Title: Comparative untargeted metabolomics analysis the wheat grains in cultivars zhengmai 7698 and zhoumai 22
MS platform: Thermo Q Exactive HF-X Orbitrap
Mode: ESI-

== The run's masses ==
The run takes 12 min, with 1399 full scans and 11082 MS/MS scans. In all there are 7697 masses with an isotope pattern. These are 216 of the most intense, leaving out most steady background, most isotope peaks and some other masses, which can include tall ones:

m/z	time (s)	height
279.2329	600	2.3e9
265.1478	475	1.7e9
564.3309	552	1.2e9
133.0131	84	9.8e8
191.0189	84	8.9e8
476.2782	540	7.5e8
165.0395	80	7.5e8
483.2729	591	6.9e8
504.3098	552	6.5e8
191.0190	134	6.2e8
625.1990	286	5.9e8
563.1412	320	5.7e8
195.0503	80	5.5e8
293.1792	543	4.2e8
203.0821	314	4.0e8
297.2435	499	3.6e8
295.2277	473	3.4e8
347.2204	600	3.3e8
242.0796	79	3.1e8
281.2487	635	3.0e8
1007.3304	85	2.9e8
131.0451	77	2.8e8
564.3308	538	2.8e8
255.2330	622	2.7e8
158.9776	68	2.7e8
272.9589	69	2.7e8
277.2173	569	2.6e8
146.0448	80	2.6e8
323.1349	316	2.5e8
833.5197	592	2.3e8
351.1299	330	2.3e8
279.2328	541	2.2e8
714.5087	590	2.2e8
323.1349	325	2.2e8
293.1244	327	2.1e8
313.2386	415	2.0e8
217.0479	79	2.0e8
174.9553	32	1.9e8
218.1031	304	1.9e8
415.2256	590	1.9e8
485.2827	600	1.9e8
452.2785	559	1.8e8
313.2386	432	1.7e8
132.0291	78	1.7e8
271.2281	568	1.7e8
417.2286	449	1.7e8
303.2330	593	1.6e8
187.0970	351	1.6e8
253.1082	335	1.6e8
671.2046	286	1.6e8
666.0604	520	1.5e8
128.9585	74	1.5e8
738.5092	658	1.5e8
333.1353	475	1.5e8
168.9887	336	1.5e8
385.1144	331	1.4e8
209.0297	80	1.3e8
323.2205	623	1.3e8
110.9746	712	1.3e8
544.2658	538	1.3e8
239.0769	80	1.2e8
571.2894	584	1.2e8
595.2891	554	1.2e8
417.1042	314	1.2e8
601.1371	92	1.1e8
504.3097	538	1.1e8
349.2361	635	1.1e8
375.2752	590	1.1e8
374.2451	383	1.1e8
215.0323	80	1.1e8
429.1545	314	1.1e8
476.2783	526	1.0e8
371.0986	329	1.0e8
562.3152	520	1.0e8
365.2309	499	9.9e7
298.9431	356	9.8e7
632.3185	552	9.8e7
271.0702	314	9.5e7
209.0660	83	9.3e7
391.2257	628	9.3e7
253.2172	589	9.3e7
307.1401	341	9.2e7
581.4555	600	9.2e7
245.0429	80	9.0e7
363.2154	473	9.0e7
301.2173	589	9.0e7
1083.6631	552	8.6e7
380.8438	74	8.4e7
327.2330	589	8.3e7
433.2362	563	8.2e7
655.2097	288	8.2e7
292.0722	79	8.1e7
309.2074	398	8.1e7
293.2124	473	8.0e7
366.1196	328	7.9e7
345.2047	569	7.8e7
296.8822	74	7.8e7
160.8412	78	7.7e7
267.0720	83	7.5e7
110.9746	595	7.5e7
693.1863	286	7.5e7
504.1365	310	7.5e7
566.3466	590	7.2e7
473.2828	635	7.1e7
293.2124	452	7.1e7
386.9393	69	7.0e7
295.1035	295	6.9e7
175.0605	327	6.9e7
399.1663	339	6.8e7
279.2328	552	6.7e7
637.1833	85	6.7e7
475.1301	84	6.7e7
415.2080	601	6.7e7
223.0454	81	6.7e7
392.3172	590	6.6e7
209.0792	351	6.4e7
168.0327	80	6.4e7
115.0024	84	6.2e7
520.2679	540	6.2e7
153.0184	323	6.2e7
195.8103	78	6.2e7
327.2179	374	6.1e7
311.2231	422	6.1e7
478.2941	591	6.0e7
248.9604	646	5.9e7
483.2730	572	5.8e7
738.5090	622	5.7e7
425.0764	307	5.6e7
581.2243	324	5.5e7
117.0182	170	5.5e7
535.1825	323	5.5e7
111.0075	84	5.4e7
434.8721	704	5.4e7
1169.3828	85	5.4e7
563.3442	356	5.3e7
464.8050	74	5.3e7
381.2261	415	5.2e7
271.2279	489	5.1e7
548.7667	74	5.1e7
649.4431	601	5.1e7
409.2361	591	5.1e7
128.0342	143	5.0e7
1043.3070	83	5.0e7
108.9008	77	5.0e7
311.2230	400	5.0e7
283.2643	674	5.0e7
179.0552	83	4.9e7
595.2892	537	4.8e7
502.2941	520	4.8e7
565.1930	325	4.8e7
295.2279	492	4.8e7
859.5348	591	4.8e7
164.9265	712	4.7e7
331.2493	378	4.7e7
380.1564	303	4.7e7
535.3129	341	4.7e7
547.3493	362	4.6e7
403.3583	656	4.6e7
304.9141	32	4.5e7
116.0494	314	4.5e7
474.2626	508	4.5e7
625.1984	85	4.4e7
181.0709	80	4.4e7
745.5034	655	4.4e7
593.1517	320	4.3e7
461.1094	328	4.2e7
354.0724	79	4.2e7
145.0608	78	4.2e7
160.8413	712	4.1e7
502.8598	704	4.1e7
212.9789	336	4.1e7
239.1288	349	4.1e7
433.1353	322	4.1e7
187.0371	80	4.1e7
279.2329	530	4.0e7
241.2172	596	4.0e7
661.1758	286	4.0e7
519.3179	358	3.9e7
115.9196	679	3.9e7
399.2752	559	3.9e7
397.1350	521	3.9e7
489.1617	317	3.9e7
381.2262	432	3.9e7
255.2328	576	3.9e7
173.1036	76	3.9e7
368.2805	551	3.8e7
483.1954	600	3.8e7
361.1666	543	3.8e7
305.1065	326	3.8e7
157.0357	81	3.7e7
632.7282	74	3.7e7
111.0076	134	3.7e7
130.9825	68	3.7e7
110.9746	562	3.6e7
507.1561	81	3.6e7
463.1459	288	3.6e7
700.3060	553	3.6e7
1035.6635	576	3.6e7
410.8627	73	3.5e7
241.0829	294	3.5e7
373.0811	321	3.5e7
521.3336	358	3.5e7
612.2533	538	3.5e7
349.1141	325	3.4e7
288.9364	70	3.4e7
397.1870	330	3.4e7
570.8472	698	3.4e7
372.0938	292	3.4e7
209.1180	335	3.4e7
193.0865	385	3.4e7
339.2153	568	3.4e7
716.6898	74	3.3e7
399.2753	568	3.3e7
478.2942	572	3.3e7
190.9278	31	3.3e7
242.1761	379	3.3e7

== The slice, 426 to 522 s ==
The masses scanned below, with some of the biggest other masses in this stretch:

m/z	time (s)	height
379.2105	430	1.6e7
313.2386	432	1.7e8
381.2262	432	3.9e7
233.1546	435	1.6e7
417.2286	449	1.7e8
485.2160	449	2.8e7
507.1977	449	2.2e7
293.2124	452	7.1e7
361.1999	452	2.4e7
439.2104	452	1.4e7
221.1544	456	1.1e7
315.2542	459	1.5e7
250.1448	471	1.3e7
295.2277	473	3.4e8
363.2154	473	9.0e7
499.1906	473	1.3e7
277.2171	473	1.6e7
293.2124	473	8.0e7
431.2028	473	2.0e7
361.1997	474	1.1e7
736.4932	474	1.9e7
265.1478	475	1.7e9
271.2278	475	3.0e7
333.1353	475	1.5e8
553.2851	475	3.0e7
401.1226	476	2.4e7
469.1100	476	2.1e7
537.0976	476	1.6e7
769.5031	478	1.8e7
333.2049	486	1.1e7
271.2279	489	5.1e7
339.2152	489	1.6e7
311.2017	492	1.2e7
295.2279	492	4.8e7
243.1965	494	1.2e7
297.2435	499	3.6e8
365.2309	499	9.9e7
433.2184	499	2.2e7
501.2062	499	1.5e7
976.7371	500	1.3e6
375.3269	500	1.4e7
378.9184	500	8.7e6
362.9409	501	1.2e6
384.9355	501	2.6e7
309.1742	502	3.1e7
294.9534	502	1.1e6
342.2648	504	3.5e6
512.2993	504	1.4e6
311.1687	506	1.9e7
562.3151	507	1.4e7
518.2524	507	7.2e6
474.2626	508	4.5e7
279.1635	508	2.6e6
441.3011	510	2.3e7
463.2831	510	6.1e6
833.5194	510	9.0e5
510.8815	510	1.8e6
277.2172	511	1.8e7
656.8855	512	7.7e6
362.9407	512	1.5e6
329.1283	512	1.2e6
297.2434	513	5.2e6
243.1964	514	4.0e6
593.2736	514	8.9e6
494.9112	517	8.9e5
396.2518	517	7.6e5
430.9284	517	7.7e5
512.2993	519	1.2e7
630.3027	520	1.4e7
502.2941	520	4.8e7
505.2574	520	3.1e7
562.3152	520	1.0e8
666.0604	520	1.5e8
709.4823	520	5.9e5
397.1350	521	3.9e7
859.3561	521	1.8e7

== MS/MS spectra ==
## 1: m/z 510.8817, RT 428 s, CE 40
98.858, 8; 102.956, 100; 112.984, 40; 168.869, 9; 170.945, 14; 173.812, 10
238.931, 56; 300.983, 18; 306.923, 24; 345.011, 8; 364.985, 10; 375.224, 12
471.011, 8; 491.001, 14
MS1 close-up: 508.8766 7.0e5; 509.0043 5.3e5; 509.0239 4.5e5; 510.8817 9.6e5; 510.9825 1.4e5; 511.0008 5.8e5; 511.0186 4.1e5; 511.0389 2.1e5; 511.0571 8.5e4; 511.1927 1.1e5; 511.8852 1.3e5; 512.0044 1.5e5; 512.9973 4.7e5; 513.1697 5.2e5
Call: Reads as inorganic or metal-containing ion. Confidence 0.80. The spectrum may be mixed.

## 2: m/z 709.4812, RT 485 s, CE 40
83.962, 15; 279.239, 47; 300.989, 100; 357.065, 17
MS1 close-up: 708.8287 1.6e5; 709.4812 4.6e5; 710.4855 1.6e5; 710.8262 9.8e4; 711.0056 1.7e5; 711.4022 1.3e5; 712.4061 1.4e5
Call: Best ion formula, uncertain: C40H70O8P-. Another ion of the same compound would help confirm this.

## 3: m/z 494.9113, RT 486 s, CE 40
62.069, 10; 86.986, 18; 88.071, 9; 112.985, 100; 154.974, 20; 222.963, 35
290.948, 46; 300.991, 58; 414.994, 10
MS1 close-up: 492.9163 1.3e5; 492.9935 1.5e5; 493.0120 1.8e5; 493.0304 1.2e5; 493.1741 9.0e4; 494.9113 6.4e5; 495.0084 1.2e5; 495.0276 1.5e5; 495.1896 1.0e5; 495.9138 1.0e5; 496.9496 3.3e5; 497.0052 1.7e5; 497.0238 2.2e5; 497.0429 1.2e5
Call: Reads as inorganic or metal-containing ion. Confidence 0.80.

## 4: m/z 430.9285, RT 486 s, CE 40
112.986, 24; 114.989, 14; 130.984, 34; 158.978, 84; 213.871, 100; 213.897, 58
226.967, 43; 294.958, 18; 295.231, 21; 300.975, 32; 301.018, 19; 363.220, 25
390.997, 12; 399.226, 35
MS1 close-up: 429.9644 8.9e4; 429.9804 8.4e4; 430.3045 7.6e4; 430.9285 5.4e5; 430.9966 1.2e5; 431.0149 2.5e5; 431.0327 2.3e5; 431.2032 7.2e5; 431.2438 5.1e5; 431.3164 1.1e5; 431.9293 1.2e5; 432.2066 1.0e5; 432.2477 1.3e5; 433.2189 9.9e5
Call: Reads as inorganic or metal-containing ion. Confidence 0.65. The spectrum may be mixed.

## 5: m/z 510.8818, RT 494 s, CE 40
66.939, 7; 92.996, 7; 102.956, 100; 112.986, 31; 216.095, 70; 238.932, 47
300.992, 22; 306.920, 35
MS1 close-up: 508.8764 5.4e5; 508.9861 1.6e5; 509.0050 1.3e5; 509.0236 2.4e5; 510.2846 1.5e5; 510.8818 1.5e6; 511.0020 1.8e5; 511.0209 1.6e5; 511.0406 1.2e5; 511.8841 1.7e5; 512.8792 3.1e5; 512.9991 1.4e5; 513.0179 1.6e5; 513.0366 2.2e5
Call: Reads as inorganic or metal-containing ion. Confidence 0.80.

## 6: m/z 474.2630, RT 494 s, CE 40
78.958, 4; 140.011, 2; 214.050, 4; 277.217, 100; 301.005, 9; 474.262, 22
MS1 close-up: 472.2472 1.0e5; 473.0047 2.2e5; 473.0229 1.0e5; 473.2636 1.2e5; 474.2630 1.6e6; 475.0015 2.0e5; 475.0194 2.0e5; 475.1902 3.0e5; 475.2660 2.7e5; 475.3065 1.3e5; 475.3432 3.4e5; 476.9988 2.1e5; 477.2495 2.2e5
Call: [M-H]- of LPE 18:3, C23H42NO7P (rule-based lipid annotation). The chain is known only by its carbons and double bonds.
Peak formulas, by exact mass: m/z 78.958 O3P-; m/z 474.262 precursor

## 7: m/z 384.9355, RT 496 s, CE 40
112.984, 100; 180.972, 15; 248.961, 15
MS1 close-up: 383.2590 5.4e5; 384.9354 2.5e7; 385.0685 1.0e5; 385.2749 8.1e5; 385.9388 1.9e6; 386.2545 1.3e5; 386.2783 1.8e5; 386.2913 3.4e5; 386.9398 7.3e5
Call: Likely salt cluster ion: C6O6F9Na2-. Confidence 0.96.

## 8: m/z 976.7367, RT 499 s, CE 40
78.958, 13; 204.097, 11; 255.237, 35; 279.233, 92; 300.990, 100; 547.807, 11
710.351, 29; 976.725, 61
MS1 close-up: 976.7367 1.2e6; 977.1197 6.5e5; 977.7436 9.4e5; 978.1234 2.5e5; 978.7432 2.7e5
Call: Best ion formula, uncertain: C57H103NO9P-. This scan alone may not settle the call.

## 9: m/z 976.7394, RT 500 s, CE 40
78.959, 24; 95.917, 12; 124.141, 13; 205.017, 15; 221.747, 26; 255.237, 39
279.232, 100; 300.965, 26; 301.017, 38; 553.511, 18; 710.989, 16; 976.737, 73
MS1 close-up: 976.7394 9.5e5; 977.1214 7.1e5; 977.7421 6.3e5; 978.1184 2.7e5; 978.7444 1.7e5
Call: Best ion formula, uncertain: C57H103NO9P-. This scan alone may not settle the call.

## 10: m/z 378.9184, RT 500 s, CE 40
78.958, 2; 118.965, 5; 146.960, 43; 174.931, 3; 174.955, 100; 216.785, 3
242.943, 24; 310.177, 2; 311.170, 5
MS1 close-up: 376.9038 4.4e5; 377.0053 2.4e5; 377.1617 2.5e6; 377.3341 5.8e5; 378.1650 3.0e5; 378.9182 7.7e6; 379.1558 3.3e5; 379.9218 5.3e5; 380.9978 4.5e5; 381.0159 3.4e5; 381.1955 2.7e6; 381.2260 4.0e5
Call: Reads as inorganic or metal-containing ion. Confidence 0.80.

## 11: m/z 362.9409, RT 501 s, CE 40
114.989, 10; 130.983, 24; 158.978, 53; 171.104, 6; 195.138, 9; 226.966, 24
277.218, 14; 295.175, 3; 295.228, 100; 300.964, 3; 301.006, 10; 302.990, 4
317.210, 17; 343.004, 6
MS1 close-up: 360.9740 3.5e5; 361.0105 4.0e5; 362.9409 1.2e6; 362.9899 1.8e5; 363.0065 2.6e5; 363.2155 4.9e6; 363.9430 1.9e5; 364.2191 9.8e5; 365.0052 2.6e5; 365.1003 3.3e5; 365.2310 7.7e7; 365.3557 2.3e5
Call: Reads as inorganic or metal-containing ion. This scan alone may not settle the call. Confidence 0.78. The spectrum may be mixed.

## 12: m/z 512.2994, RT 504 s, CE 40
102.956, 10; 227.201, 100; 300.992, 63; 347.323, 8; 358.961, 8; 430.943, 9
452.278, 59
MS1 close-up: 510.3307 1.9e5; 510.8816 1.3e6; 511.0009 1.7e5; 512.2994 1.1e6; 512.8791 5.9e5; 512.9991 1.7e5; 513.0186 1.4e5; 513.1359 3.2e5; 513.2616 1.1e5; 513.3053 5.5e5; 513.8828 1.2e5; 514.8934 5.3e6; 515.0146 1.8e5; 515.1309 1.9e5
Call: LPC 14:0, C22H46NO7P, [M+HCOO]-; lysophosphatidylcholine by its class-specific fragments. The spectrum gives chain length, not branching or attachment site.

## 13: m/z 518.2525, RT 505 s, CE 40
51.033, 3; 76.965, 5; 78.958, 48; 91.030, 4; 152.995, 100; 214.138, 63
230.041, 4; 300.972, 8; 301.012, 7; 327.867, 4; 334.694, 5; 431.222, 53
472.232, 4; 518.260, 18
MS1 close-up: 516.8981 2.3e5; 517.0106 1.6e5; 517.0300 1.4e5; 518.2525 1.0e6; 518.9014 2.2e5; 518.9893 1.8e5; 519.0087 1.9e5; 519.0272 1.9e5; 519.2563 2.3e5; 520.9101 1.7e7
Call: Best ion formula, uncertain: C24H41NO9P-. Confidence 0.54.
Peak formulas, by exact mass: m/z 78.958 O3P-; m/z 152.995 C3H6O5P-

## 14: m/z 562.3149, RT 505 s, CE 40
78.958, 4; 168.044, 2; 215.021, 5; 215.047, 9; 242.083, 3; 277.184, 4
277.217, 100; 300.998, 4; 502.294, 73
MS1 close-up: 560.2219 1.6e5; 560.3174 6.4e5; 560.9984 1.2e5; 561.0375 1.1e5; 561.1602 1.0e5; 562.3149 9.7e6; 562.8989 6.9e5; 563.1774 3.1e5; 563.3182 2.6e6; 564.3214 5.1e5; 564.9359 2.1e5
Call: lysophosphatidylcholine; LPC 18:3; C26H48NO7P; [M+HCOO]-.
Peak formulas, by exact mass: m/z 215.047 C9H12O4P-

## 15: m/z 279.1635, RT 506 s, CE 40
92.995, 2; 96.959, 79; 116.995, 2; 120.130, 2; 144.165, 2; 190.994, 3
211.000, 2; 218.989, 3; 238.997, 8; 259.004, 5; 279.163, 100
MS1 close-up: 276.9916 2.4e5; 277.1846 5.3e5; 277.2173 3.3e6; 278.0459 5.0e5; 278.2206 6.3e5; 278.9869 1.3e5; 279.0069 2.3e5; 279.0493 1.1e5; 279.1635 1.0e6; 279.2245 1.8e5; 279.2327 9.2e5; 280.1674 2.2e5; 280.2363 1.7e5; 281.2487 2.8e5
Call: Ion C13H27O4S-, likely [M-H]- of C13H28O4S; structure open. Confidence 0.93. Likely class: Organic sulfuric acids and derivatives.
Ranked candidates for C13H28O4S [M-H]-: 0.19 tridecyl hydrogen sulfate, CCCCCCCCCCCCCOS(=O)(=O)O; 0.03 2-methyldodecyl hydrogen sulfate, CCCCCCCCCCC(C)COS(=O)(=O)O; 0.78 none of these
Peak formulas, by exact mass: m/z 96.959 HO4S- (loss of C13H26); m/z 279.163 precursor

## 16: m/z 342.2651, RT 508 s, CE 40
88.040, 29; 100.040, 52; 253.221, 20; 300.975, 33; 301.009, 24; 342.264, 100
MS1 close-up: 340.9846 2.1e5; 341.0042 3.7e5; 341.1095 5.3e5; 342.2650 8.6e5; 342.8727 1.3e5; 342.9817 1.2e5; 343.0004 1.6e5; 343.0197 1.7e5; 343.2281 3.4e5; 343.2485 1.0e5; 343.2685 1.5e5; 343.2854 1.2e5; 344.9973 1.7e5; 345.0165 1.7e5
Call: The ion is C19H36NO4-. Confidence 0.97.
Peak formulas, by exact mass: m/z 88.040 C3H6NO2-; m/z 100.040 C4H6NO2-; m/z 342.264 precursor

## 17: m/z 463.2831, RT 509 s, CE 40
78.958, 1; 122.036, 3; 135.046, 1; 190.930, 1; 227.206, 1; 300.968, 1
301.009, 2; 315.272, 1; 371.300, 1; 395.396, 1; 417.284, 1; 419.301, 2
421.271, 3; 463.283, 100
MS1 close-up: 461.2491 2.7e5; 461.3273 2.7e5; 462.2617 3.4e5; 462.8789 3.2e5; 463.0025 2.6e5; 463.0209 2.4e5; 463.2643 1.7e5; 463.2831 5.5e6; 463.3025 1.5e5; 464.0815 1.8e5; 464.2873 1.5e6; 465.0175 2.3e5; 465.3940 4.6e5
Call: Tentative formulas, best first: C24H40N4O3P-, score 0.39.

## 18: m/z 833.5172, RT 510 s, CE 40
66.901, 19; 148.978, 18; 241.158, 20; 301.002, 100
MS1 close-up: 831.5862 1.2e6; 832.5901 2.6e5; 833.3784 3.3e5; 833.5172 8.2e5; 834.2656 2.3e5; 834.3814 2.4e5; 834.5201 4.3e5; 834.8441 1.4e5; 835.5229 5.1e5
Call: Best ion formula, uncertain: C43H78O13P-. This scan alone may not settle the call.

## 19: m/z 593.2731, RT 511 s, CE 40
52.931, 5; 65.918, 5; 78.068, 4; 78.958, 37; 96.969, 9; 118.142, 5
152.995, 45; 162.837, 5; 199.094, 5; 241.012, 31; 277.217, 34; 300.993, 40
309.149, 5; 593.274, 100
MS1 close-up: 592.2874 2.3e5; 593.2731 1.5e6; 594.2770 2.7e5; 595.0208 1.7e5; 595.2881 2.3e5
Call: Fragments are those of a lysophosphatidylinositol. Mass fits LPI 18:3, C27H47O12P, as [M-H]-. Double-bond position and branching are not determined.
Peak formulas, by exact mass: m/z 78.958 O3P-; m/z 96.969 H2O4P-; m/z 152.995 C3H6O5P-; m/z 309.149 C20H21O3-; m/z 593.274 precursor

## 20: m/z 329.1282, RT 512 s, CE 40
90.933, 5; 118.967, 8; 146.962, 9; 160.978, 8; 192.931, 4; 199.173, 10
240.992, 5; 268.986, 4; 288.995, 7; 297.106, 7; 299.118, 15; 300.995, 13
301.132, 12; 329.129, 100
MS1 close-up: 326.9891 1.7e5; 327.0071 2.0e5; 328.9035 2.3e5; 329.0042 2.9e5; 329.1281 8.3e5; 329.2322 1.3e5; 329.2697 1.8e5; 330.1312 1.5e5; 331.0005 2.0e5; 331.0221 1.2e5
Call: Precursor loses CO to 301.132.

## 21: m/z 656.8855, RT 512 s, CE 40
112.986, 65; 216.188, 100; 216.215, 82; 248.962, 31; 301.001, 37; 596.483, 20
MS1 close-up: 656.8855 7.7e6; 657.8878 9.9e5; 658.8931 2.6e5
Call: Reads as inorganic or metal-containing ion. This scan alone may not settle the call. Confidence 0.78.

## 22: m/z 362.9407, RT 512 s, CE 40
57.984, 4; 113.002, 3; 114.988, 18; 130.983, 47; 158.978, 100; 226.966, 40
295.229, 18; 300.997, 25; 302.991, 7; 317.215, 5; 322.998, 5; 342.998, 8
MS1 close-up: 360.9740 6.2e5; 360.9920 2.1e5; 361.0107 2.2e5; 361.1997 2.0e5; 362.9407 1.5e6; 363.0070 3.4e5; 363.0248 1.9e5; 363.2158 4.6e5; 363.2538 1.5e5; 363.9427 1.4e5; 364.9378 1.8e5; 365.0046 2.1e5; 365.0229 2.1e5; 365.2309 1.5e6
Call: Reads as inorganic or metal-containing ion. Confidence 0.80.

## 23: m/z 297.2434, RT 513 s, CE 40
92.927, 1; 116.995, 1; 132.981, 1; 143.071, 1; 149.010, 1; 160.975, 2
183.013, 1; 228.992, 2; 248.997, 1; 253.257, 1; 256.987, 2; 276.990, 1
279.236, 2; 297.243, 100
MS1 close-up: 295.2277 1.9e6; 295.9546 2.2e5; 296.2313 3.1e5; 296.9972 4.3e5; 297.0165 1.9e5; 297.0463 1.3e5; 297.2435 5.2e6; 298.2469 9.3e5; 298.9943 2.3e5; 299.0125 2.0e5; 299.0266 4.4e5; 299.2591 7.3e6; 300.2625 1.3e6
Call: The ion is C18H33O3-. This scan alone may not settle the call.

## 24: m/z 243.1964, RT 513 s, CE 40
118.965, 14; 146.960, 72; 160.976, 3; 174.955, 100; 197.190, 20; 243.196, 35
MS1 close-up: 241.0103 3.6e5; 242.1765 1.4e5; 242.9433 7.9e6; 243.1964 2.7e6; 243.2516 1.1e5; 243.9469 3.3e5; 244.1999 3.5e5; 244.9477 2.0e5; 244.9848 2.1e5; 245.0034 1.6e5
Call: Reads as inorganic or metal-containing ion. Confidence 0.80. The spectrum may be mixed.

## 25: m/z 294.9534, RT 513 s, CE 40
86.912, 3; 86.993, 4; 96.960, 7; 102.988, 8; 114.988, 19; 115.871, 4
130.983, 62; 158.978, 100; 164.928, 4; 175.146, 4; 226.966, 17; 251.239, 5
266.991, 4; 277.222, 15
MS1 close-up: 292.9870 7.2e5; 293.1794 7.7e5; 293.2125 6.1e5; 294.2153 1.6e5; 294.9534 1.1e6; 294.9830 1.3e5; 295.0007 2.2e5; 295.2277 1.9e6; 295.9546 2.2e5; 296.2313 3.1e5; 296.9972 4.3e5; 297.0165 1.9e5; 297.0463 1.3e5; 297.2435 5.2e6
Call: Reads as inorganic or metal-containing ion. Confidence 0.80. The spectrum may be mixed.

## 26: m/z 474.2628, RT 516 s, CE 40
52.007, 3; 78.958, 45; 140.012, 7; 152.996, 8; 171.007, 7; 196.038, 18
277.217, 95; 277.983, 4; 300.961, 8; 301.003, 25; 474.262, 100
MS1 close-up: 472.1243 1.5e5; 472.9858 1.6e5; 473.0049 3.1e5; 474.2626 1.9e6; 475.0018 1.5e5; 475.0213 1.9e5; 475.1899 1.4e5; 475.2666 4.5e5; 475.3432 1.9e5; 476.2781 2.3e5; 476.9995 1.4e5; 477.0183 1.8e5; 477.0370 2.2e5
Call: Level 3: LPE 18:3 | C23H42NO7P | [M-H]-. Double-bond position and branching are not determined.
Peak formulas, by exact mass: m/z 78.958 O3P-; m/z 474.262 precursor

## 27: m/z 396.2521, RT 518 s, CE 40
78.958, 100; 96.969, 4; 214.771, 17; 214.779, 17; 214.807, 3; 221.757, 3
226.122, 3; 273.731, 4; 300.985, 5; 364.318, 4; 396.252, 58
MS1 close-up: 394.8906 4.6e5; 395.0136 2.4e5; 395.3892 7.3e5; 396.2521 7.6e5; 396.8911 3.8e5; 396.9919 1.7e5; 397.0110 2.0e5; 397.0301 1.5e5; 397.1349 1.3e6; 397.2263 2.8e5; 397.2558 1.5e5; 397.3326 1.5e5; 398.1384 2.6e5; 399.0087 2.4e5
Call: Ion C18H39NO6P-, likely [M-H]- of C18H40NO6P; structure open. Confidence 0.93.
Peak formulas, by exact mass: m/z 78.958 O3P-; m/z 396.252 precursor

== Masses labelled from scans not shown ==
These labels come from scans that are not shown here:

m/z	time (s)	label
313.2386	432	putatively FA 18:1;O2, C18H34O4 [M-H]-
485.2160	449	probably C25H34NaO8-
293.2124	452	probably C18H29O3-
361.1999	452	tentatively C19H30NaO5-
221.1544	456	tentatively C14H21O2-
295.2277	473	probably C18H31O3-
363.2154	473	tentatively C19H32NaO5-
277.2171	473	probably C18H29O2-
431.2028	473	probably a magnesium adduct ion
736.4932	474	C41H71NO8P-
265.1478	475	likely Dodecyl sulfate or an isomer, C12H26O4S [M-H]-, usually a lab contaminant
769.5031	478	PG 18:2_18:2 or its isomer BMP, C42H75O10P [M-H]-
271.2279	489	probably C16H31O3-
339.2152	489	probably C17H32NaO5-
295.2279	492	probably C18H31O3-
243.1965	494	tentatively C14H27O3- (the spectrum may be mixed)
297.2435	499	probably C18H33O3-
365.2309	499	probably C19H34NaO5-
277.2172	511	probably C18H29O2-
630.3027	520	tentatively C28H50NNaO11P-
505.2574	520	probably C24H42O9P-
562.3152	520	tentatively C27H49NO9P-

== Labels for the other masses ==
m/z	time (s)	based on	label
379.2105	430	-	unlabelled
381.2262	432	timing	probably [M-H+HCOONa]- of the molecule that gives 313.2386 (putatively FA 18:1;O2)
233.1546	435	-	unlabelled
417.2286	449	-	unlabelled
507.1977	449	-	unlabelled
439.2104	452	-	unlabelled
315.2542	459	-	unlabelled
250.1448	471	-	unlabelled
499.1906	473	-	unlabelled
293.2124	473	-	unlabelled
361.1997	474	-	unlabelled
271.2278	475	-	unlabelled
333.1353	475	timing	probably [M-H+HCOONa]- of the molecule that gives 265.1478 (likely Dodecyl sulfate or an isomer), usually a lab contaminant
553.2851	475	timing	probably [2M+Na-2H]- of the molecule that gives 265.1478 (likely Dodecyl sulfate or an isomer), usually a lab contaminant
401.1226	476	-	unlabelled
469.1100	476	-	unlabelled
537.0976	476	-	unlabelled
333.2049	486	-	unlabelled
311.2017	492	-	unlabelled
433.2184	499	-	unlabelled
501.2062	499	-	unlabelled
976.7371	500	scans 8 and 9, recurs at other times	tentatively C57H103NO9P- (perhaps background, or a peak's tail)
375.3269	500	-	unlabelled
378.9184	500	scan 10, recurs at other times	probably an inorganic or metal-containing ion (perhaps background, or a peak's tail)
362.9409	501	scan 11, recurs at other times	probably an inorganic or metal-containing ion (perhaps background, or a peak's tail)
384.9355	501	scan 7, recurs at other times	probably a salt cluster ion (perhaps background, or a peak's tail)
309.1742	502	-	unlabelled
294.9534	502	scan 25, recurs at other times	probably an inorganic or metal-containing ion (perhaps background, or a peak's tail)
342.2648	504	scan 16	C19H36NO4-
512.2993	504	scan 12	LPC 14:0, C22H46NO7P [M+HCOO]-
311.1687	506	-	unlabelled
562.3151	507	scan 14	LPC 18:3, C26H48NO7P [M+HCOO]-
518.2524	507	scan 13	tentatively C24H41NO9P-
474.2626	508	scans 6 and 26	LPE 18:3, C23H42NO7P [M-H]-
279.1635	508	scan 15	probably C13H28O4S [M-H]-
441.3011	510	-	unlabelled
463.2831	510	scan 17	unlabelled
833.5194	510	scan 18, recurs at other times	tentatively C43H78O13P- (perhaps background, or a peak's tail)
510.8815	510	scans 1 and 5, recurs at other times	probably an inorganic or metal-containing ion (perhaps background, or a peak's tail)
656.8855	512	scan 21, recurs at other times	probably an inorganic or metal-containing ion (perhaps background, or a peak's tail)
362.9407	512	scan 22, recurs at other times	probably an inorganic or metal-containing ion (perhaps background, or a peak's tail)
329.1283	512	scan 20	unlabelled
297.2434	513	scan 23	probably C18H33O3-
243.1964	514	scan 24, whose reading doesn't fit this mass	unlabelled
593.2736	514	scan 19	LPI 18:3, C27H47O12P [M-H]-
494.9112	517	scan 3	probably an inorganic or metal-containing ion
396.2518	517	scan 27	probably C18H40NO6P [M-H]-
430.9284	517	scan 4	probably an inorganic or metal-containing ion
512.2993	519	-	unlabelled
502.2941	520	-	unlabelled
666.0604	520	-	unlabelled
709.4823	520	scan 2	tentatively C40H70O8P-
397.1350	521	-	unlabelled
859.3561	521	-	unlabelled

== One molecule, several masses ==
- At 432 s, 2 masses probably come from one molecule, putatively FA 18:1;O2 (C18H34O4): 313.2386 [M-H]- and 381.2262 [M-H+HCOONa]-.
- At 475 s, 3 masses probably come from one molecule, likely Dodecyl sulfate or an isomer (C12H26O4S), usually a lab contaminant: 265.1478 [M-H]-, 333.1353 [M-H+HCOONa]- and 553.2851 [2M+Na-2H]-.